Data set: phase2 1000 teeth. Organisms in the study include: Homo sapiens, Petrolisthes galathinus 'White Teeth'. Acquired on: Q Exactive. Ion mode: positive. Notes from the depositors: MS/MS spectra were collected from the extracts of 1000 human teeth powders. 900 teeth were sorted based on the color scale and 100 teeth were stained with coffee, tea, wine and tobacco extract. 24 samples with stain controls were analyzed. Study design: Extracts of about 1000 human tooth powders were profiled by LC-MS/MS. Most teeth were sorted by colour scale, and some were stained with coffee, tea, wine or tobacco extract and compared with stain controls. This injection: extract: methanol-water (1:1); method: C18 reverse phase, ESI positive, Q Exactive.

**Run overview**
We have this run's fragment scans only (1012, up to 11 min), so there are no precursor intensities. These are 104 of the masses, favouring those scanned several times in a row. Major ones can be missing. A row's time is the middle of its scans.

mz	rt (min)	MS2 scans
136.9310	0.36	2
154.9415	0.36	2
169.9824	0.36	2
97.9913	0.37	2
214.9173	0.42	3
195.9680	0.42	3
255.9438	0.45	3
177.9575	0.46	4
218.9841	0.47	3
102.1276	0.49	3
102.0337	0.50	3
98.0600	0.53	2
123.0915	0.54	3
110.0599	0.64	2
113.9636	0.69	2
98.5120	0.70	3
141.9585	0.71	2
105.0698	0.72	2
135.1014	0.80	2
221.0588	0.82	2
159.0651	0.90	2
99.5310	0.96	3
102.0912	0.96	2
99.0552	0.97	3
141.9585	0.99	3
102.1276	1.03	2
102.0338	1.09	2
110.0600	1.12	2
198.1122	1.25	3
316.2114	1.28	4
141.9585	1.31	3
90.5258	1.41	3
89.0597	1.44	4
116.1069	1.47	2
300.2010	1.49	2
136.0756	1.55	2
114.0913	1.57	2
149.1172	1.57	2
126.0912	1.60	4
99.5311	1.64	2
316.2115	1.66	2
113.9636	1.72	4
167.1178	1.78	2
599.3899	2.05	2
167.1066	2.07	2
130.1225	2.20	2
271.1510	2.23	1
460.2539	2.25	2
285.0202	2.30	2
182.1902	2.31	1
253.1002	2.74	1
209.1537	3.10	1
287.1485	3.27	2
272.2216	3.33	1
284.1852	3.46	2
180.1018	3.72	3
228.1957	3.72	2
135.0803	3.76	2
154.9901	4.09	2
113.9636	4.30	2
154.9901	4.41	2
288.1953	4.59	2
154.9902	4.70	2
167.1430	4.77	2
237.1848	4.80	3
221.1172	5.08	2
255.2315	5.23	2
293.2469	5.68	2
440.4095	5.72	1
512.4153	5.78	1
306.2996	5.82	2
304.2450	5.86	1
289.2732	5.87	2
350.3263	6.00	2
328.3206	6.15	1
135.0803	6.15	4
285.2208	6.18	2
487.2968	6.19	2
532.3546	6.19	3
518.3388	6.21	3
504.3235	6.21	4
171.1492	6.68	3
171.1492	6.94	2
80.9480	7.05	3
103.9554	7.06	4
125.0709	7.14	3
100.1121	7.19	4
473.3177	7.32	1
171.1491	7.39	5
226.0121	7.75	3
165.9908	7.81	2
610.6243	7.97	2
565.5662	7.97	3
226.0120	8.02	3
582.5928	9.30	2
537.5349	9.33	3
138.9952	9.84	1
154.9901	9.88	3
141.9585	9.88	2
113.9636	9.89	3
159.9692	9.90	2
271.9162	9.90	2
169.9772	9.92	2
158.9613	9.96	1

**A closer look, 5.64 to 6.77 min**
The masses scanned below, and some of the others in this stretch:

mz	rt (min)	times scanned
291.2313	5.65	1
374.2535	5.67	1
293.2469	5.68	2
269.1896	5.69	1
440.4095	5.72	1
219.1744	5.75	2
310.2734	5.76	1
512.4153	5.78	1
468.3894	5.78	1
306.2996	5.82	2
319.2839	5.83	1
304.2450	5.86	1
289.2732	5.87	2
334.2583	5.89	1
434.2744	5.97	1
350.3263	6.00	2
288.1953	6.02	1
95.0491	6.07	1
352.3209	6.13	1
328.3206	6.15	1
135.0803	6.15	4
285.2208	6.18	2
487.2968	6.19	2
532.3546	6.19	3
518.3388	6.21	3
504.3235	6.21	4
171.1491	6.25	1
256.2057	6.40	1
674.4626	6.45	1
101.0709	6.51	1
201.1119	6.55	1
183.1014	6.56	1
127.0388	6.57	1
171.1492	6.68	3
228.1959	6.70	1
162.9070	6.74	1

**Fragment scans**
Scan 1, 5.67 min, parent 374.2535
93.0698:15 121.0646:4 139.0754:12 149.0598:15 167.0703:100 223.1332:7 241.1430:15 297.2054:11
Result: The ion is C19H36NO6+.
Peak assignments: 297.2054 = C17H29O4+ (C2H7NO2 lost); 241.1430 = C13H21O4+; 167.0703 = C9H11O3+; 149.0598 = C9H9O2+; 139.0754 = C8H11O2+; 121.0646 = C8H9O+; 93.0698 = C7H9+

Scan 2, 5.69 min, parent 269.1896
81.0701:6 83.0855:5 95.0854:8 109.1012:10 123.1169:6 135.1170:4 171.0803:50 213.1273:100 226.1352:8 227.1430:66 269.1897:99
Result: The ion is C19H25O+.
Peak assignments: 269.1897 = C19H25O+ precursor; 227.1430 = C16H19O+ (C3H6 lost); 213.1273 = C15H17O+ (C4H8 lost); 171.0803 = C12H11O+ (C7H14 lost); 135.1170 = C10H15+; 123.1169 = C9H15+; 109.1012 = C8H13+; 95.0854 = C7H11+; 83.0855 = C6H11+; 81.0701 = C6H9+
Candidates for C19H24O [M+H]+, with the chance of each: CC1CCCC2(C)C1=CC(=O)c1cc(C(C)C)ccc12 (0.11); something else (0.89)

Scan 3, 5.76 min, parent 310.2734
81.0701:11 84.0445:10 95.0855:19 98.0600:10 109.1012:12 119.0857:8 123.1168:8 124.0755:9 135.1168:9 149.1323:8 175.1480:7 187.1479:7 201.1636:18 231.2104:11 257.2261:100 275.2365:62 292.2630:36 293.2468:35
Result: The ion is C19H36NO2+.
Peak assignments: 293.2468 = C19H33O2+ (NH3 lost); 292.2630 = C19H34NO+ (H2O lost); 275.2365 = C19H31O+ (H2O + NH3 lost); 257.2261 = C19H29+ (2 H2O + NH3 lost); 231.2104 = C17H27+; 149.1323 = C11H17+; 135.1168 = C10H15+; 123.1168 = C9H15+; 119.0857 = C9H11+; 109.1012 = C8H13+; 95.0855 = C7H11+; 81.0701 = C6H9+

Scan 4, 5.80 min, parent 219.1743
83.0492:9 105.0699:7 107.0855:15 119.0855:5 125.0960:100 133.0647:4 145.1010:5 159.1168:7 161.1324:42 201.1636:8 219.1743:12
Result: C15H23O+; most likely C15H22O as [M+H]+. No structure assigned.
Peak assignments: 219.1743 = C15H23O+ precursor; 201.1636 = C15H21+ (H2O lost); 161.1324 = C12H17+ (C3H6O lost); 159.1168 = C12H15+ (C3H8O lost); 145.1010 = C11H13+ (C4H10O lost); 133.0647 = C9H9O+ (C6H14 lost); 125.0960 = C8H13O+ (C7H10 lost); 119.0855 = C9H11+; 107.0855 = C8H11+; 105.0699 = C8H9+; 83.0492 = C5H7O+
Candidates for C15H22O [M+H]+, with the chance of each: Curlone, C=C1C=CC(C(C)CC(=O)C=C(C)C)CC1 (0.14); something else (0.86)

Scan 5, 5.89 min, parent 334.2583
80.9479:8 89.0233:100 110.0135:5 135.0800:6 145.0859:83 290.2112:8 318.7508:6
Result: Ranked ion formulas (unconfirmed): C17H36NO5+, score 0.73. If C17H36NO5+: peaks explained: 145.0859 C7H13O3+, 135.0800 C9H11O+, 89.0233 C3H5O3+. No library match.

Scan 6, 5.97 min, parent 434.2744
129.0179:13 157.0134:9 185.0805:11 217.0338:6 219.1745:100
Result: Tentative composition C21H40NO8+.
Peak assignments: 219.1745 = C15H23O+; 217.0338 = C8H9O7+; 185.0805 = C9H13O4+; 157.0134 = C6H5O5+; 129.0179 = C5H5O4+

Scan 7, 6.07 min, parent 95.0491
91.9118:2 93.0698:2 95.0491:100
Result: Tentative composition C6H7O+. May be an in-source fragment.

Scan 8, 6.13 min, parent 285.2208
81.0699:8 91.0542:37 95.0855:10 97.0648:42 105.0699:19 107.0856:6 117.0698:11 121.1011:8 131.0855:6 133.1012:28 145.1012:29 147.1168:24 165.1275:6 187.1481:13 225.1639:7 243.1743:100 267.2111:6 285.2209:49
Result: The ion is C20H29O+. Class: Prenol lipids.
Peak assignments: 285.2209 = C20H29O+ precursor; 267.2111 = C20H27+ (H2O lost); 243.1743 = C17H23O+ (C3H6 lost); 225.1639 = C17H21+ (C3H8O lost); 187.1481 = C14H19+ (C6H10O lost); 165.1275 = C11H17O+; 147.1168 = C11H15+; 145.1012 = C11H13+; 133.1012 = C10H13+; 131.0855 = C10H11+; 121.1011 = C9H13+; 117.0698 = C9H9+; 107.0856 = C8H11+; 105.0699 = C8H9+; 97.0648 = C6H9O+; 95.0855 = C7H11+; 91.0542 = C7H7+; 81.0699 = C6H9+

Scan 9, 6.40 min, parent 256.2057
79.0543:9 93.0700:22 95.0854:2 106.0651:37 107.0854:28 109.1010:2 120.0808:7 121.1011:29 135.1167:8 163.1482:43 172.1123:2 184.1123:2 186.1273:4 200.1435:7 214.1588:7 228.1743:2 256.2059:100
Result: The ion is C18H26N+.
Peak assignments: 256.2059 = C18H26N+ precursor; 228.1743 = C16H22N+ (C2H4 lost); 214.1588 = C15H20N+ (C3H6 lost); 200.1435 = C14H18N+ (C4H8 lost); 186.1273 = C13H16N+ (C5H10 lost); 184.1123 = C13H14N+ (C5H12 lost); 172.1123 = C12H14N+ (C6H12 lost); 163.1482 = C12H19+ (C6H7N lost); 135.1167 = C10H15+; 121.1011 = C9H13+; 120.0808 = C8H10N+; 109.1010 = C8H13+; 107.0854 = C8H11+; 106.0651 = C7H8N+; 95.0854 = C7H11+; 93.0700 = C7H9+; 79.0543 = C6H7+

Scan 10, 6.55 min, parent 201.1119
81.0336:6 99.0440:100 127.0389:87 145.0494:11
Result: Tentative composition C10H17O4+. The call may need more than this one scan.
Peak assignments: 145.0494 = C6H9O4+ (C4H8 lost); 127.0389 = C6H7O3+ (C4H10O lost); 99.0440 = C5H7O2+; 81.0336 = C5H5O+

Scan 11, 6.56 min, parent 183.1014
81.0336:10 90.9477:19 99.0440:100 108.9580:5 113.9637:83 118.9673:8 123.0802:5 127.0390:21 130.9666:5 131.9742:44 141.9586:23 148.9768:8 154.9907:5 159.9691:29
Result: Tentative composition C10H15O3+. Much of the strong signal is not assigned to this ion.

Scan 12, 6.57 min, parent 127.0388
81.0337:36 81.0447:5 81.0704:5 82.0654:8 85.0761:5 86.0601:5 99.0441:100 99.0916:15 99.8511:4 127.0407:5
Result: The ion is C6H7O3+.
Peak assignments: 99.0441 = C5H7O2+ (CO lost); 81.0337 = C5H5O+ (CH2O2 lost)

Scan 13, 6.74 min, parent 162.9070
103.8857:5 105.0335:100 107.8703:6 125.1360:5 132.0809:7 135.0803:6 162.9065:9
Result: Formula: undetermined. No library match.

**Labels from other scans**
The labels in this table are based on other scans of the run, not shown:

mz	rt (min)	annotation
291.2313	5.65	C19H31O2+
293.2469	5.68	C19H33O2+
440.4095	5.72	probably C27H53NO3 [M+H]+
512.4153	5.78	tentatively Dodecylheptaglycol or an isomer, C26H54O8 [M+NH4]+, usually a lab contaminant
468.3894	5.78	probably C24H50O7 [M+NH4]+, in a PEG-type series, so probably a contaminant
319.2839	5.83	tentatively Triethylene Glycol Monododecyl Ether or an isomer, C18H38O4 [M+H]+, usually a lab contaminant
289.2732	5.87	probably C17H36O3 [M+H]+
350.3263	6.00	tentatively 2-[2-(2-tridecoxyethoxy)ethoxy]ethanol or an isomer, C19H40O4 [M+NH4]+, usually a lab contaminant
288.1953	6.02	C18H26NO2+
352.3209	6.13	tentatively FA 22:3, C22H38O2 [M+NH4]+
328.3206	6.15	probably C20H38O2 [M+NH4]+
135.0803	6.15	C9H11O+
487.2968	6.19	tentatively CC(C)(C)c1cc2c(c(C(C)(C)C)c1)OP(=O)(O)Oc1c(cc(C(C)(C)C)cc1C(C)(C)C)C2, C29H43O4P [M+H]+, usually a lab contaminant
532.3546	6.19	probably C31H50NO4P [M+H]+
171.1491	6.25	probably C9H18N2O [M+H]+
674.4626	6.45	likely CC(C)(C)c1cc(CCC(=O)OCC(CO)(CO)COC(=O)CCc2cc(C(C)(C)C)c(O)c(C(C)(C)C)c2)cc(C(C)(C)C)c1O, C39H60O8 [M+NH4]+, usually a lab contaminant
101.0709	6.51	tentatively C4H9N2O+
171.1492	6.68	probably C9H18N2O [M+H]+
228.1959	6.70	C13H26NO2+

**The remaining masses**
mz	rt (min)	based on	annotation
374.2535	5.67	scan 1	C19H36NO6+
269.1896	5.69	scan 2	C19H25O+
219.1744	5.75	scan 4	probably C15H22O [M+H]+
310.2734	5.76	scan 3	C19H36NO2+
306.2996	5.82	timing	probably [M+NH4]+ of the molecule that gives 289.2732 (C17H36O3)
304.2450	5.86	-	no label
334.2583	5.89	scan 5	no label
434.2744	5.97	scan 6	tentatively C21H40NO8+
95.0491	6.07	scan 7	tentatively C6H7O+
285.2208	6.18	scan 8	C20H29O+
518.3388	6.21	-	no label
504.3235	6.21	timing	probably [M+NH4]+ of the molecule that gives 487.2968 (C29H43O4P), usually a lab contaminant
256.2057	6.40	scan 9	C18H26N+
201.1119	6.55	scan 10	tentatively C10H17O4+
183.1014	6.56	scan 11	tentatively C10H15O3+ (the spectrum may be mixed)
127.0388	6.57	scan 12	C6H7O3+
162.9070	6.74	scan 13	no label

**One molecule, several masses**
- At 5.87 min, 2 masses probably come from one molecule, C17H36O3: 289.2732 [M+H]+ and 306.2996 [M+NH4]+.
- At 6.19 min, 2 masses probably come from one molecule, tentatively CC(C)(C)c1cc2c(c(C(C)(C)C)c1)OP(=O)(O)Oc1c(cc(C(C)(C)C)cc1C(C)(C)C)C2 (C29H43O4P), usually a lab contaminant: 487.2968 [M+H]+ and 504.3235 [M+NH4]+.